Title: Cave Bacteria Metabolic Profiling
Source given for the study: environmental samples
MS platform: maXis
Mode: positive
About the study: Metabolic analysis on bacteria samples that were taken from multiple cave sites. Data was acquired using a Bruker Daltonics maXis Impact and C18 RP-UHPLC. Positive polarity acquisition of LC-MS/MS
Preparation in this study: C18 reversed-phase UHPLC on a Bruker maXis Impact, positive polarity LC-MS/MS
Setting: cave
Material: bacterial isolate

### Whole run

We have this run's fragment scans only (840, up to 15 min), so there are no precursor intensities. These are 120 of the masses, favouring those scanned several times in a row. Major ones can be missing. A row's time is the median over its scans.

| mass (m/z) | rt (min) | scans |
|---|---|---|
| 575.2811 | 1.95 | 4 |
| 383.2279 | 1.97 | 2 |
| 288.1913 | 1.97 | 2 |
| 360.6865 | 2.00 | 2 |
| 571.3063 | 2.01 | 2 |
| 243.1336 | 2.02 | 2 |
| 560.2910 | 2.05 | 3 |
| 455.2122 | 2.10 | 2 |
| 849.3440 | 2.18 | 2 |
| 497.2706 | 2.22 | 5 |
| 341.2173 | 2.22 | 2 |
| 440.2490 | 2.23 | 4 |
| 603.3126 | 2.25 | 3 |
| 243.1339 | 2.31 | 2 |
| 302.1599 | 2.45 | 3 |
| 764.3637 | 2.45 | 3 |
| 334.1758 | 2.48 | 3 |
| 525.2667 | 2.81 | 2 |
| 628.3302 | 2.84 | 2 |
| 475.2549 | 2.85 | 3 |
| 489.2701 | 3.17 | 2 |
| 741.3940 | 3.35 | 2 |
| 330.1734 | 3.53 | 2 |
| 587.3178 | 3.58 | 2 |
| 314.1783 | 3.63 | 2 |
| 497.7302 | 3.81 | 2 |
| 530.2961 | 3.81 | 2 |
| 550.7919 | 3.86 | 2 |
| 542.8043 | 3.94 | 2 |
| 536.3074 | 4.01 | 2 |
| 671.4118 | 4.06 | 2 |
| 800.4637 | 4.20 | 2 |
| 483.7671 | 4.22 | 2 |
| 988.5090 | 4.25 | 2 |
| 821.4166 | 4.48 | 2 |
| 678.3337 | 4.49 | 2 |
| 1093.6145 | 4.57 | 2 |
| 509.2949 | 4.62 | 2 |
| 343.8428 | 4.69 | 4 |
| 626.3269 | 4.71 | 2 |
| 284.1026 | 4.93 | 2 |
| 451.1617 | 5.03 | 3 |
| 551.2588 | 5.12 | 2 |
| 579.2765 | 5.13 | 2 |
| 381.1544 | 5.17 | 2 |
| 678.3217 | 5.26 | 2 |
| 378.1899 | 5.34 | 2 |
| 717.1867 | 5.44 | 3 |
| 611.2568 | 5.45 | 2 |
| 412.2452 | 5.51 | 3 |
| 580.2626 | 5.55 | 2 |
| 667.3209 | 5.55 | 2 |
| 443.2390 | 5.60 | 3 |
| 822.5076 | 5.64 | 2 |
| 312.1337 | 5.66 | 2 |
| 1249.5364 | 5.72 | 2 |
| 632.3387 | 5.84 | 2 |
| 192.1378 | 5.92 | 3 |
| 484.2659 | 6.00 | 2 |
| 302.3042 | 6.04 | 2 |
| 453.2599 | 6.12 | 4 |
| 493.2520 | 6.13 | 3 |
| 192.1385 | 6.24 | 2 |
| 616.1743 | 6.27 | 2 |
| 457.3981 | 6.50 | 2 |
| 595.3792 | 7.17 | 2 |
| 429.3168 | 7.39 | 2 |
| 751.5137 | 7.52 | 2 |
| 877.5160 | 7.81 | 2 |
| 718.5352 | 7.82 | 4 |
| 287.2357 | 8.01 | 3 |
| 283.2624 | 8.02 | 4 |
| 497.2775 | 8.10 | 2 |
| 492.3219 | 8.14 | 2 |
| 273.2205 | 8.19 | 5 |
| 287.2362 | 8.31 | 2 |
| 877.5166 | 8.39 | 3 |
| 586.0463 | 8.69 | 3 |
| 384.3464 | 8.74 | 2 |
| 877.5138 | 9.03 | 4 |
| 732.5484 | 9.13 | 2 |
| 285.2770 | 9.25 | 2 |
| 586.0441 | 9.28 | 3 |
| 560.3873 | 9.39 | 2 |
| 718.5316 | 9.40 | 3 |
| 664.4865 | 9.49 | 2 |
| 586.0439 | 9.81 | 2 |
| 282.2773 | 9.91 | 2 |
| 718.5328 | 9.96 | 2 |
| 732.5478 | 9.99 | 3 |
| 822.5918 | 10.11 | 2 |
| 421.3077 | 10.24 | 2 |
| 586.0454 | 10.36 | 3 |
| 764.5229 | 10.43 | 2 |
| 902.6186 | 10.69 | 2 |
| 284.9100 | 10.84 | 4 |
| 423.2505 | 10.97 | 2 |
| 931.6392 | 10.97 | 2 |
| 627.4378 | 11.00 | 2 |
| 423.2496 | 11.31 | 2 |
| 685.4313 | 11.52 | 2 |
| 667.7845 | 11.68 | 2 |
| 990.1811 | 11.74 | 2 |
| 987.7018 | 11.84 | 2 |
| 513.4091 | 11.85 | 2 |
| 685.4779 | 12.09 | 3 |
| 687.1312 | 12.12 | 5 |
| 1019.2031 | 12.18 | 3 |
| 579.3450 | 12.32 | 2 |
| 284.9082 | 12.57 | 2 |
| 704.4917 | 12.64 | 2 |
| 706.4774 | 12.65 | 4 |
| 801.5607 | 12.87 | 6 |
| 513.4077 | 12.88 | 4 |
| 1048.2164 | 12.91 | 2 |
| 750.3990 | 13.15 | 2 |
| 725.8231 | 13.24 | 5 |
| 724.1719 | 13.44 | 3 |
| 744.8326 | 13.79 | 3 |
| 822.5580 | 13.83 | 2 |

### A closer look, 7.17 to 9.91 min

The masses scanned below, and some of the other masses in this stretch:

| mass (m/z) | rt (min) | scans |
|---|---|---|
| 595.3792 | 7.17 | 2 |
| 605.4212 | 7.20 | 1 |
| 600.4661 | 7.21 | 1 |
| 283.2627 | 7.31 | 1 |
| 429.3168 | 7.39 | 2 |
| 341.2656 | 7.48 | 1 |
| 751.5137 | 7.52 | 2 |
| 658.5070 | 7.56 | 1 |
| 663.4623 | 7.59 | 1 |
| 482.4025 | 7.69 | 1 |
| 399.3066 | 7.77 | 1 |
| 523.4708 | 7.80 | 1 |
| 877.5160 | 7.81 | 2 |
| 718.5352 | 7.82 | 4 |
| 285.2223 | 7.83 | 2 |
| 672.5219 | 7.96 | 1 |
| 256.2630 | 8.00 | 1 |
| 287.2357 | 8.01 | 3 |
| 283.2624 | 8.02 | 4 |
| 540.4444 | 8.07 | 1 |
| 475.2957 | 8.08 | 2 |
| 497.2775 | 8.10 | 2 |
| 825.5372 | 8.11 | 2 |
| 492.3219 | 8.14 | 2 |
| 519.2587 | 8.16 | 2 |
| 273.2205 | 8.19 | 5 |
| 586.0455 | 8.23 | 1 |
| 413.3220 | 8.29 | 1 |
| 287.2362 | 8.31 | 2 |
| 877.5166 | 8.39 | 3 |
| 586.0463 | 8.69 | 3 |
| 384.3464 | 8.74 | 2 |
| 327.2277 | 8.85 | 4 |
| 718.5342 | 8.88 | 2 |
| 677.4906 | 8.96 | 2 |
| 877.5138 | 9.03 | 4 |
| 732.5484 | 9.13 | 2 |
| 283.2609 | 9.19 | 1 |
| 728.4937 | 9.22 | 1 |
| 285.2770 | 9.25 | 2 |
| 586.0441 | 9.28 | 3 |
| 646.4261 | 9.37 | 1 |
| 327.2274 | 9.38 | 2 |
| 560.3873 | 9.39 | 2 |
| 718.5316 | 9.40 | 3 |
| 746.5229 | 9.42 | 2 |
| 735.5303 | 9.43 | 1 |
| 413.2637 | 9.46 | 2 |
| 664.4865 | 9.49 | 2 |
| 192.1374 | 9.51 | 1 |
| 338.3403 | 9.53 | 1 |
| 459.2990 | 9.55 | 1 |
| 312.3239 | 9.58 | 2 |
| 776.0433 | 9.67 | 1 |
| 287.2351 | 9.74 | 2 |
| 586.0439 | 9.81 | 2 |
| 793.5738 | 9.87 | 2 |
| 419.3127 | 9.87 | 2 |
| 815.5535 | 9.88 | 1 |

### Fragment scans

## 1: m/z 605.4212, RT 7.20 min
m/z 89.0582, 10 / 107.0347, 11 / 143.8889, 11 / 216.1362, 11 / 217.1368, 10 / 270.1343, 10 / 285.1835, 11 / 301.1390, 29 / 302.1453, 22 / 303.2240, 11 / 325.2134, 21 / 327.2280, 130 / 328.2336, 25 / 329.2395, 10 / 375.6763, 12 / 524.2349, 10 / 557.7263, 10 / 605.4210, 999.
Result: Tentatively Polidocanol, CCCCCCCCCCCCOCCOCCOCCOCCOCCOCCOCCOCCOCCO or a related isomer (C30H62O10, [M+Na]+). This ion alone may not settle the call. (p = 0.56).
Assigned peaks: m/z 89.0582 C4H9O2+ | m/z 107.0347 C3H7O4+ | m/z 605.4210 C30H62NaO10+ precursor

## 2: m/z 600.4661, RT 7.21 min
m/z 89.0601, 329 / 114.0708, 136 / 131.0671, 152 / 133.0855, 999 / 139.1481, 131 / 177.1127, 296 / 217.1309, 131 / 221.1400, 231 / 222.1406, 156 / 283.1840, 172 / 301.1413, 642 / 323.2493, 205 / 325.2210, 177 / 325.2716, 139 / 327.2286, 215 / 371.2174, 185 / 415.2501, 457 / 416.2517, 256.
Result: Elutes with scan 1, and the two masses fit one molecule, C30H62O10, as [M+Na]+ there and [M+NH4]+ here. That would make the ion C30H66NO10+.
Assigned peaks: m/z 89.0601 C4H9O2+ | m/z 133.0855 C6H13O3+ | m/z 139.1481 C10H19+ | m/z 177.1127 C8H17O4+ | m/z 221.1400 C10H21O5+ | m/z 325.2210 C15H33O7+ | m/z 325.2716 C20H37O3+ | m/z 327.2286 C22H31O2+ | m/z 415.2501 C18H39O10+ (C12H27N lost) | m/z 416.2517 C17H38NO10+ (C13H28 lost)

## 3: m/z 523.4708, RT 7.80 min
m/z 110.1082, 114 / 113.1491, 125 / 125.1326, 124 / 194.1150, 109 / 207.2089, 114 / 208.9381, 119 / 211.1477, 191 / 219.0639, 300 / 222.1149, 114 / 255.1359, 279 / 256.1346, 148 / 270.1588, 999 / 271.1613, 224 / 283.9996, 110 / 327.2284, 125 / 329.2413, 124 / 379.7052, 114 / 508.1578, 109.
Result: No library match. Formula: undetermined. Fragments with one fitting formula: 125.1326 C9H17+.

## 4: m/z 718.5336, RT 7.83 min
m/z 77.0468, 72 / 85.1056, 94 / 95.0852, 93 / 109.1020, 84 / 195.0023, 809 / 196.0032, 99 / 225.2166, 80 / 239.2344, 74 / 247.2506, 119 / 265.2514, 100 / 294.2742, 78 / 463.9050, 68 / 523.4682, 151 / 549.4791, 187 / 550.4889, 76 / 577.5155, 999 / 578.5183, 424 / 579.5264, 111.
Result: Ion C39H77NO8P+, likely [M+H]+ of C39H76NO8P; structure open. (p = 0.83). Class: Glycerophospholipids.
Assigned peaks: m/z 95.0852 C7H11+ | m/z 109.1020 C8H13+ | m/z 239.2344 C16H31O+ | m/z 265.2514 C18H33O+ | m/z 577.5155 C37H69O4+ (C2H8NO4P lost)

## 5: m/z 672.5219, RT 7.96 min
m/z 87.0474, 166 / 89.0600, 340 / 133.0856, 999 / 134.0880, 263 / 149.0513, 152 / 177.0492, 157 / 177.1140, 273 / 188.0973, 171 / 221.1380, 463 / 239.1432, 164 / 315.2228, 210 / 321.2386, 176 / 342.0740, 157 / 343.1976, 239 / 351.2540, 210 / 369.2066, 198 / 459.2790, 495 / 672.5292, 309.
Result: Tentative composition C34H74NO11+. This spectrum alone may not be enough to confirm it.

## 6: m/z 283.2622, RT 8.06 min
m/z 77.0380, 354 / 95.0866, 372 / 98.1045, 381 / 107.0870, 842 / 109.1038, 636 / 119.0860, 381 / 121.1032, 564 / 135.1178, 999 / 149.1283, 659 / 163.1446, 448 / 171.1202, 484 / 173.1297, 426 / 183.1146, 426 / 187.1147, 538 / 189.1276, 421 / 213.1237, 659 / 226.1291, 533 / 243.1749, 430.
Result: Tentative composition C18H35O2+. Some main peaks are unassigned, so the spectrum may be mixed.

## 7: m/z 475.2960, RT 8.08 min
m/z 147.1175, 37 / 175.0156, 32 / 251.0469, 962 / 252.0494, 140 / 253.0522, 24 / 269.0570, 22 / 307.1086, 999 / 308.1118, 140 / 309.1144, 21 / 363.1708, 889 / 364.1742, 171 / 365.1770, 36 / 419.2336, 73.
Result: [M+H]+ of C28H43O4P; best candidate, uncertain: bis(2,4-ditert-butylphenyl) hydrogen phosphate, CC(C)(C)c1ccc(OP(=O)(O)Oc2ccc(C(C)(C)C)cc2C(C)(C)C)c(C(C)(C)C)c1. (p = 0.57).
Assigned peaks: m/z 307.1086 C16H20O4P+ (C12H24 lost) | m/z 363.1708 C20H28O4P+ (C8H16 lost) | m/z 419.2336 C24H36O4P+ (C4H8 lost)
Chance of each structure for C28H43O4P [M+H]+: bis(2,4-ditert-butylphenyl) hydrogen phosphate, CC(C)(C)c1ccc(OP(=O)(O)Oc2ccc(C(C)(C)C)cc2C(C)(C)C)c(C(C)(C)C)c1, p=57% | other, p=43%

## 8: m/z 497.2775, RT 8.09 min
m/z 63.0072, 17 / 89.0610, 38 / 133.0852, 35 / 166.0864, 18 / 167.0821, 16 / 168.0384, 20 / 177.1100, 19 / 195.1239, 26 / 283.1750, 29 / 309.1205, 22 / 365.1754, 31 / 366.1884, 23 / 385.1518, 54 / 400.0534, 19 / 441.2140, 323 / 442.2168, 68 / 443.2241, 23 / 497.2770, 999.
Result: Comes out with scan 7, and the two masses fit one molecule, C28H43O4P, as [M+H]+ there and [M+Na]+ here. [M+Na]+ of C28H43O4P; best candidate, uncertain: bis(2,4-ditert-butylphenyl) hydrogen phosphate, CC(C)(C)c1ccc(OP(=O)(O)Oc2ccc(C(C)(C)C)cc2C(C)(C)C)c(C(C)(C)C)c1. (p = 0.54). Class: Organic phosphoric acids and derivatives. This ion alone may not settle the call.
Assigned peaks: m/z 309.1205 C14H23NaO4P+ (C14H20 lost) | m/z 385.1518 C20H27NaO4P+ (C8H16 lost) | m/z 441.2140 C24H35NaO4P+ (C4H8 lost) | m/z 497.2770 C28H43NaO4P+ precursor

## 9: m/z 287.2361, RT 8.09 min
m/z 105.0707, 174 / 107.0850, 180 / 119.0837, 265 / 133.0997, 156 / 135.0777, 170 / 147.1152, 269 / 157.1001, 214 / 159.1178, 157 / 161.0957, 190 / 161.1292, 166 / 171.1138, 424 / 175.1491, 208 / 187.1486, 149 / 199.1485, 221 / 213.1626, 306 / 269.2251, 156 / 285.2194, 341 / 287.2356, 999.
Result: The ion is C20H31O+. (p = 1.00).
Assigned peaks: m/z 105.0707 C8H9+ (C12H22O lost) | m/z 107.0850 C8H11+ (C12H20O lost) | m/z 119.0837 C9H11+ (C11H20O lost) | m/z 133.0997 C10H13+ (C10H18O lost) | m/z 147.1152 C11H15+ (C9H16O lost) | m/z 157.1001 C12H13+ (C8H18O lost) | m/z 159.1178 C12H15+ (C8H16O lost) | m/z 161.0957 C11H13O+ (C9H18 lost) | m/z 175.1491 C13H19+ (C7H12O lost) | m/z 187.1486 C14H19+ (C6H12O lost) | m/z 199.1485 C15H19+ (C5H12O lost) | m/z 213.1626 C16H21+ (C4H10O lost) | m/z 269.2251 C20H29+ (H2O lost) | m/z 287.2356 C20H31O+ precursor

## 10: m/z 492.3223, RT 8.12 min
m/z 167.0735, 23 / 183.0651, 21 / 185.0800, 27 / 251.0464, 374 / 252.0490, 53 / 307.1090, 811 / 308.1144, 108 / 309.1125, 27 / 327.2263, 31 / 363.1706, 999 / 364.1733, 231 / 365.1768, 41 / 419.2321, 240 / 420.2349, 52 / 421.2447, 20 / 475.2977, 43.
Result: Comes out with scan 7, and together they fit one molecule, C28H43O4P, as [M+H]+ there and [M+NH4]+ here. [M+NH4]+ of C28H43O4P; best candidate, uncertain: bis(2,4-ditert-butylphenyl) hydrogen phosphate, CC(C)(C)c1ccc(OP(=O)(O)Oc2ccc(C(C)(C)C)cc2C(C)(C)C)c(C(C)(C)C)c1. (p = 0.62).
Assigned peaks: m/z 307.1090 C16H20O4P+ (C12H27N lost) | m/z 363.1706 C20H28O4P+ (C8H19N lost) | m/z 419.2321 C24H36O4P+ (C4H11N lost) | m/z 475.2977 C28H44O4P+ (NH3 lost)
Chance of each structure for C28H43O4P [M+NH4]+: bis(2,4-ditert-butylphenyl) hydrogen phosphate, CC(C)(C)c1ccc(OP(=O)(O)Oc2ccc(C(C)(C)C)cc2C(C)(C)C)c(C(C)(C)C)c1, p=62% | bis(2,6-ditert-butylphenyl) hydrogen phosphate, CC(C)(C)c1cccc(C(C)(C)C)c1OP(=O)(O)Oc1c(C(C)(C)C)cccc1C(C)(C)C, p=4% | bis(3,5-ditert-butylphenyl) hydrogen phosphate, CC(C)(C)c1cc(OP(=O)(O)Oc2cc(C(C)(C)C)cc(C(C)(C)C)c2)cc(C(C)(C)C)c1, p=3% | other, p=31%

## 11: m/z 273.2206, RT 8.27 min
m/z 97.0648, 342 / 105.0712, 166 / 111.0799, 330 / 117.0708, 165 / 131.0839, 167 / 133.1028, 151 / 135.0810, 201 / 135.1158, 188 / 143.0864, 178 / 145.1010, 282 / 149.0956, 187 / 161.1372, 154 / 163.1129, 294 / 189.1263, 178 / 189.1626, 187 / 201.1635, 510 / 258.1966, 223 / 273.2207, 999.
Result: Tentative composition C19H29O+. (p = 0.86).
Assigned peaks: m/z 97.0648 C6H9O+ (C13H20 lost) | m/z 105.0712 C8H9+ (C11H20O lost) | m/z 111.0799 C7H11O+ (C12H18 lost) | m/z 117.0708 C9H9+ (C10H20O lost) | m/z 131.0839 C10H11+ (C9H18O lost) | m/z 133.1028 C10H13+ (C9H16O lost) | m/z 135.0810 C9H11O+ (C10H18 lost) | m/z 135.1158 C10H15+ (C9H14O lost) | m/z 143.0864 C11H11+ (C8H18O lost) | m/z 145.1010 C11H13+ (C8H16O lost) | m/z 149.0956 C10H13O+ (C9H16 lost) | m/z 163.1129 C11H15O+ (C8H14 lost) | m/z 189.1263 C13H17O+ (C6H12 lost) | m/z 189.1626 C14H21+ (C5H8O lost) | m/z 201.1635 C15H21+ (C4H8O lost) | m/z 273.2207 C19H29O+ precursor

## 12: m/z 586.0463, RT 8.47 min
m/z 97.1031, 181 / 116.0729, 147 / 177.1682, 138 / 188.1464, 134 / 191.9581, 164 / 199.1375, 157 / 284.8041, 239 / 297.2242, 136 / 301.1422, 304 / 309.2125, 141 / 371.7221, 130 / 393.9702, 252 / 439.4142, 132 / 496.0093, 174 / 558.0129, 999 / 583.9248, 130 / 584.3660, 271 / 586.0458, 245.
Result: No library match. Formula: undetermined. Losses from the precursor: C2H4 to 558.0129. Fragments with one fitting formula: 97.1031 C7H13+.

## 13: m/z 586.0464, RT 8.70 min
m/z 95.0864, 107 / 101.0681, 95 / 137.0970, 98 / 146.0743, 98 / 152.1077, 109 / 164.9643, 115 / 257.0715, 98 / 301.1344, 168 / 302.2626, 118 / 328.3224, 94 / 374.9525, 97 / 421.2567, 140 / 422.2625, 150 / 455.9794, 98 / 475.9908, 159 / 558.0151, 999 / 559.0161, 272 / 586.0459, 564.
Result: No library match. Formula: undetermined. Losses from the precursor: C2H4 to 558.0151. Fragments with one fitting formula: 95.0864 C7H11+.

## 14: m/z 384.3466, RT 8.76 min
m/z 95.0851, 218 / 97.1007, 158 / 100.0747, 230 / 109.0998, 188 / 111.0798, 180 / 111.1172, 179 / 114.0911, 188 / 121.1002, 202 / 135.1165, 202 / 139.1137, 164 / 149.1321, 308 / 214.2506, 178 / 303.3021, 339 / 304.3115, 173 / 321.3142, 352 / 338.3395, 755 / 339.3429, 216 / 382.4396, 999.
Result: Ion C23H46NO3+, likely [M+H]+ of C23H45NO3; structure open. (p = 0.83).
Assigned peaks: m/z 95.0851 C7H11+ | m/z 97.1007 C7H13+ | m/z 100.0747 C5H10NO+ | m/z 109.0998 C8H13+ | m/z 111.0798 C7H11O+ | m/z 111.1172 C8H15+ | m/z 114.0911 C6H12NO+ | m/z 121.1002 C9H13+ | m/z 135.1165 C10H15+ | m/z 139.1137 C9H15O+ | m/z 149.1321 C11H17+ | m/z 214.2506 C14H32N+ (C9H14O3 lost) | m/z 303.3021 C22H39+ | m/z 321.3142 C22H41O+ (CH5NO2 lost) | m/z 338.3395 C22H44NO+ (CH2O2 lost)
Chance of each structure for C23H45NO3 [M+H]+: 23-amino-23-oxotricosanoic acid, NC(=O)CCCCCCCCCCCCCCCCCCCCCC(=O)O, p=19% | other, p=81%

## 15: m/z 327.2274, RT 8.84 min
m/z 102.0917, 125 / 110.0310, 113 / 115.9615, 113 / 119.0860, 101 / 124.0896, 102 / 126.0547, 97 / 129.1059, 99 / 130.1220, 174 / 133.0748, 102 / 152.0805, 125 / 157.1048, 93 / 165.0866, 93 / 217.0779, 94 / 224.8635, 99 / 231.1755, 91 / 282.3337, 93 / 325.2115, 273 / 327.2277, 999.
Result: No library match. Formula candidates: C17H31N2O4+, score 0.27.

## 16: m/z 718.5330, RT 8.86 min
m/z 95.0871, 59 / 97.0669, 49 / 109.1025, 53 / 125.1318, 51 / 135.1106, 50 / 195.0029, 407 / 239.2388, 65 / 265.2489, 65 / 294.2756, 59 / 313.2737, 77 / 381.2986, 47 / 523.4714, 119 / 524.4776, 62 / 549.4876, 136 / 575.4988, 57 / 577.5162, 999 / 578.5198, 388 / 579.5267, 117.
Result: The ion is C39H77NO8P+. (p = 0.99).
Assigned peaks: m/z 95.0871 C7H11+ | m/z 109.1025 C8H13+ | m/z 125.1318 C9H17+ | m/z 239.2388 C16H31O+ | m/z 313.2737 C19H37O3+ | m/z 381.2986 C23H41O4+ | m/z 523.4714 C33H63O4+ (C6H14NO4P lost) | m/z 524.4776 C36H62NO+ | m/z 549.4876 C35H65O4+ (C4H12NO4P lost) | m/z 577.5162 C37H69O4+ (C2H8NO4P lost)

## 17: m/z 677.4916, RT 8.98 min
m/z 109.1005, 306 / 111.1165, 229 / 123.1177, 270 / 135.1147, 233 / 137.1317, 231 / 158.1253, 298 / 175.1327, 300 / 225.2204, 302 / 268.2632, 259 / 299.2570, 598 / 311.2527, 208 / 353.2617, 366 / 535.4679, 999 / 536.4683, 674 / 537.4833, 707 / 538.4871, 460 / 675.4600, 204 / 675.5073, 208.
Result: Tentatively the lipid PE 31:1 (C36H70NO8P, [M+H]+). What was isolated is the M+1 isotope of that ion. (p = 0.57)

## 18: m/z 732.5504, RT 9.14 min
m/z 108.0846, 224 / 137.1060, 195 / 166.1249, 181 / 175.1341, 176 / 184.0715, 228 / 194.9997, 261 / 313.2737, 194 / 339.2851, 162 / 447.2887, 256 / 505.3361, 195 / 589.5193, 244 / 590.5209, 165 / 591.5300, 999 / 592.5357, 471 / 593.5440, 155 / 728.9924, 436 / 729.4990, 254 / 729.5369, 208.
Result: Tentative composition C40H79NO8P+. (p = 0.75).
Assigned peaks: m/z 175.1341 C9H19O3+ | m/z 184.0715 C5H15NO4P+ | m/z 313.2737 C19H37O3+ | m/z 447.2887 C23H44O6P+ | m/z 589.5193 C38H69O4+

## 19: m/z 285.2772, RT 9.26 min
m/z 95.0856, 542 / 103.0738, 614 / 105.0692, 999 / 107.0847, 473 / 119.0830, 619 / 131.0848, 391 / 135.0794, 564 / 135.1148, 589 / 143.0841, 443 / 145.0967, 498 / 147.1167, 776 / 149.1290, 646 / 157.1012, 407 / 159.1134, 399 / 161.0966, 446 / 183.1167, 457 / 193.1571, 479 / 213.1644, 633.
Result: Tentative composition C18H37O2+. Some main peaks are unassigned, so the spectrum may be mixed.

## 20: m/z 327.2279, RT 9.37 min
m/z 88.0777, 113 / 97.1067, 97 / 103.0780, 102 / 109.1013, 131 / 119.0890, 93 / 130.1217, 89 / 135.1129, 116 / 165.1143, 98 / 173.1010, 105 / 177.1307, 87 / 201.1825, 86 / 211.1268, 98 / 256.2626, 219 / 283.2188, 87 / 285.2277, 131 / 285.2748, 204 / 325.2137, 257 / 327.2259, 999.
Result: Tentative composition C20H32NaO2+. This ion alone may not settle the call.

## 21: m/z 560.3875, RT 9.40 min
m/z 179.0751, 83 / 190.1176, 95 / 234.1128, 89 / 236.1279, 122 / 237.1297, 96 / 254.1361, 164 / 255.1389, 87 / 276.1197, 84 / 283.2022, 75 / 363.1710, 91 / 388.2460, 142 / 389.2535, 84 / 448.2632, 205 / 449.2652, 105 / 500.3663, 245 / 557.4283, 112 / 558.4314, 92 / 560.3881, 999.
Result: Ion C31H55NNaO6+, likely [M+Na]+ of C31H55NO6; structure open. A better scan would help confirm this. (p = 0.74).
Assigned peaks: m/z 237.1297 C17H17O+ | m/z 255.1389 C17H19O2+ | m/z 276.1197 C13H19NNaO4+ | m/z 283.2022 C18H28NaO+ | m/z 388.2460 C21H35NNaO4+ (C10H20O2 lost) | m/z 448.2632 C23H39NNaO6+ (C8H16 lost) | m/z 500.3663 C29H51NNaO4+ (C2H4O2 lost) | m/z 560.3881 C31H55NNaO6+ precursor

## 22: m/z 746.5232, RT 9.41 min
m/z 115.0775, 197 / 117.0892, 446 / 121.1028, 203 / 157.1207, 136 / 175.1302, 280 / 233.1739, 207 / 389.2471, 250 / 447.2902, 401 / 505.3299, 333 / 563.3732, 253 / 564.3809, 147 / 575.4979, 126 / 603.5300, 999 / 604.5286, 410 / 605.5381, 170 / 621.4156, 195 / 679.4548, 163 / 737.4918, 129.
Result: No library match. Formula: undetermined. Fragments with one fitting formula: 121.1028 C9H13+.

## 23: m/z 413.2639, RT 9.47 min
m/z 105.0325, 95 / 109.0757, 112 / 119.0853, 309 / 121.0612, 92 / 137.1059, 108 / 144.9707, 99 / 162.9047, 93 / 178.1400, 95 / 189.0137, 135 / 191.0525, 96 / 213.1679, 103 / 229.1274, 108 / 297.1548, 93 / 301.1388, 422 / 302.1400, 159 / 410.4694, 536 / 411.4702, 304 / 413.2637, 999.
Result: The ion is C24H38NaO4+. A better scan would help confirm this.

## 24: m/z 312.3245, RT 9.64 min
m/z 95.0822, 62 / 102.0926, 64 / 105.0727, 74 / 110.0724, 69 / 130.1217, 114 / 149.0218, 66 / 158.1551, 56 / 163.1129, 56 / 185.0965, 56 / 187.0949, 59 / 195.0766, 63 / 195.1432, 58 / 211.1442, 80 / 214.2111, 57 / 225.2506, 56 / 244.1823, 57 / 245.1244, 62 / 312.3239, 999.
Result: Tentative composition C20H42NO+. A better scan would help confirm this.

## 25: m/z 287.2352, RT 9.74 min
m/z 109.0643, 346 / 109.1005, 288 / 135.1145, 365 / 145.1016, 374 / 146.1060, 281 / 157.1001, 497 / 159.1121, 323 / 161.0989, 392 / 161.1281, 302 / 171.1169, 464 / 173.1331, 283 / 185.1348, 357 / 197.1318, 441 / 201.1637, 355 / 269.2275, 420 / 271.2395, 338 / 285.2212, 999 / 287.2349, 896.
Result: Tentative composition C20H31O+. (p = 0.87).
Assigned peaks: m/z 109.0643 C7H9O+ (C13H22 lost) | m/z 109.1005 C8H13+ (C12H18O lost) | m/z 145.1016 C11H13+ (C9H18O lost) | m/z 157.1001 C12H13+ (C8H18O lost) | m/z 171.1169 C13H15+ (C7H16O lost) | m/z 173.1331 C13H17+ (C7H14O lost) | m/z 185.1348 C14H17+ (C6H14O lost) | m/z 201.1637 C15H21+ (C5H10O lost) | m/z 269.2275 C20H29+ (H2O lost) | m/z 287.2349 C20H31O+ precursor

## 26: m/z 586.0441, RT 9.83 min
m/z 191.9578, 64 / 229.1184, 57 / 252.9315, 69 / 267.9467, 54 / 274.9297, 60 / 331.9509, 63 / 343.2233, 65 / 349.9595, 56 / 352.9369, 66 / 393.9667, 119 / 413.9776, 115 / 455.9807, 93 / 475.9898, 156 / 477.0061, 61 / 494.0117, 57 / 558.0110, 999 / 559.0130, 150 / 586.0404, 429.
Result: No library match. Formula: undetermined. Losses from the precursor: C2H4 to 558.0110.

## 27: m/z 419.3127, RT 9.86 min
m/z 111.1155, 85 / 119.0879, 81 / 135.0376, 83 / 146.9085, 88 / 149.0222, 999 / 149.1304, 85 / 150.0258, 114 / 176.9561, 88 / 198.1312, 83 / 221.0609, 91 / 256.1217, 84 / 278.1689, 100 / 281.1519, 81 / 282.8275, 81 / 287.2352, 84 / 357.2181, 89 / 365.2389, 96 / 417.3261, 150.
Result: Tentative composition C26H43O4+. A better scan would help confirm this. (p = 0.79).
Assigned peaks: m/z 111.1155 C8H15+ | m/z 149.0222 C8H5O3+ | m/z 287.2352 C20H31O+ (C6H12O3 lost)

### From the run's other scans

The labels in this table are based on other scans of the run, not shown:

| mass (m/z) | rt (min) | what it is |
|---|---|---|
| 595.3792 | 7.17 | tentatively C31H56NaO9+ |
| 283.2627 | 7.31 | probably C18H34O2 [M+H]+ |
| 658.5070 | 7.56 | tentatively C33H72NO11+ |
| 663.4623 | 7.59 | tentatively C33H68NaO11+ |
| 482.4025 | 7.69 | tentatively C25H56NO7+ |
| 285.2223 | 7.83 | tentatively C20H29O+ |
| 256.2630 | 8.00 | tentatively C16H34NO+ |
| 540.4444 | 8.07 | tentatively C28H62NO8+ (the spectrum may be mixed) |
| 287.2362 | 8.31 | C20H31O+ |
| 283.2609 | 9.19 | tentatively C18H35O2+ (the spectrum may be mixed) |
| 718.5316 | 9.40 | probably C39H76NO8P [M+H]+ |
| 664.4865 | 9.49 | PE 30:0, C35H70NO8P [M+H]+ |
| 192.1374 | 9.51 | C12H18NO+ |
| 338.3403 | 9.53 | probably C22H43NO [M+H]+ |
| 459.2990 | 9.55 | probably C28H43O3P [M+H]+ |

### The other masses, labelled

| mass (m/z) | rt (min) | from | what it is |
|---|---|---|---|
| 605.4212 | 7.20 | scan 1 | tentatively Polidocanol or an isomer, C30H62O10 [M+Na]+, usually a lab contaminant |
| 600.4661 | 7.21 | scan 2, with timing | probably [M+NH4]+ of the molecule that gives 605.4212 (tentatively Polidocanol or an isomer), usually a lab contaminant |
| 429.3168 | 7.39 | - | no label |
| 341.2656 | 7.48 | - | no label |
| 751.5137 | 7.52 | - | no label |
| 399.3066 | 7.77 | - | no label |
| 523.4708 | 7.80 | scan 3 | no label |
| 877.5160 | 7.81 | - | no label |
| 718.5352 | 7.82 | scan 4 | probably C39H76NO8P [M+H]+ |
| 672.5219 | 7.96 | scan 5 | tentatively C34H74NO11+ |
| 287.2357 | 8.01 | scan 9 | C20H31O+ |
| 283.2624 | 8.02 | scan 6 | tentatively C18H35O2+ (the spectrum may be mixed) |
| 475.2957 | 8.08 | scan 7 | tentatively bis(2,4-ditert-butylphenyl) hydrogen phosphate, C28H43O4P [M+H]+, usually a lab contaminant |
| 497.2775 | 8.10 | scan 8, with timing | probably [M+Na]+ of the molecule that gives 475.2957 (C28H43O4P), usually a lab contaminant |
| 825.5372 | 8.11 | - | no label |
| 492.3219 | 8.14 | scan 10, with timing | probably [M+NH4]+ of the molecule that gives 475.2957 (C28H43O4P), usually a lab contaminant |
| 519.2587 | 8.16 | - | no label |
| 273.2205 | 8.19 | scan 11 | tentatively C19H29O+ |
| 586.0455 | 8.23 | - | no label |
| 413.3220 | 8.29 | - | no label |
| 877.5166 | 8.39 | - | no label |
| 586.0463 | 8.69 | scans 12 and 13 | no label |
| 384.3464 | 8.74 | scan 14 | probably C23H45NO3 [M+H]+ |
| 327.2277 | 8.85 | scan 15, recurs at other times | no label (perhaps background, or a peak's tail) |
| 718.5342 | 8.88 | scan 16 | C39H77NO8P+ |
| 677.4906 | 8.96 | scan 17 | perhaps an isotope peak of C36H71NO8P+ |
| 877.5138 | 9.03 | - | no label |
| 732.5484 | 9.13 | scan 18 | tentatively C40H79NO8P+ |
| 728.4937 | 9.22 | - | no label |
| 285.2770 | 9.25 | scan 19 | tentatively C18H37O2+ (the spectrum may be mixed) |
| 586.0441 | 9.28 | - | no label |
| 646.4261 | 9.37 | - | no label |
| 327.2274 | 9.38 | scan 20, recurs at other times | tentatively C20H32NaO2+ (perhaps background, or a peak's tail) |
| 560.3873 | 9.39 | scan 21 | probably C31H55NO6 [M+Na]+ |
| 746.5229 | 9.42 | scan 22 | no label |
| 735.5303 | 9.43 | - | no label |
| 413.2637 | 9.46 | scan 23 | probably C24H38NaO4+ |
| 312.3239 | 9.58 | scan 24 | tentatively C20H42NO+ |
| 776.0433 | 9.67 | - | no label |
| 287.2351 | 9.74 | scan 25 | tentatively C20H31O+ |
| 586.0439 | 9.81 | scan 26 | no label |
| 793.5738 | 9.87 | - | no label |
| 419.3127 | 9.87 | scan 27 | tentatively C26H43O4+ |
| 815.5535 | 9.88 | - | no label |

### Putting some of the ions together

- At 7.20 min, 2 masses probably come from one molecule, tentatively Polidocanol or an isomer (C30H62O10), usually a lab contaminant: 605.4212 [M+Na]+ and 600.4661 [M+NH4]+.
- At 8.08 min, 3 masses probably come from one molecule, tentatively bis(2,4-ditert-butylphenyl) hydrogen phosphate (C28H43O4P), usually a lab contaminant: 475.2957 [M+H]+, 497.2775 [M+Na]+ and 492.3219 [M+NH4]+.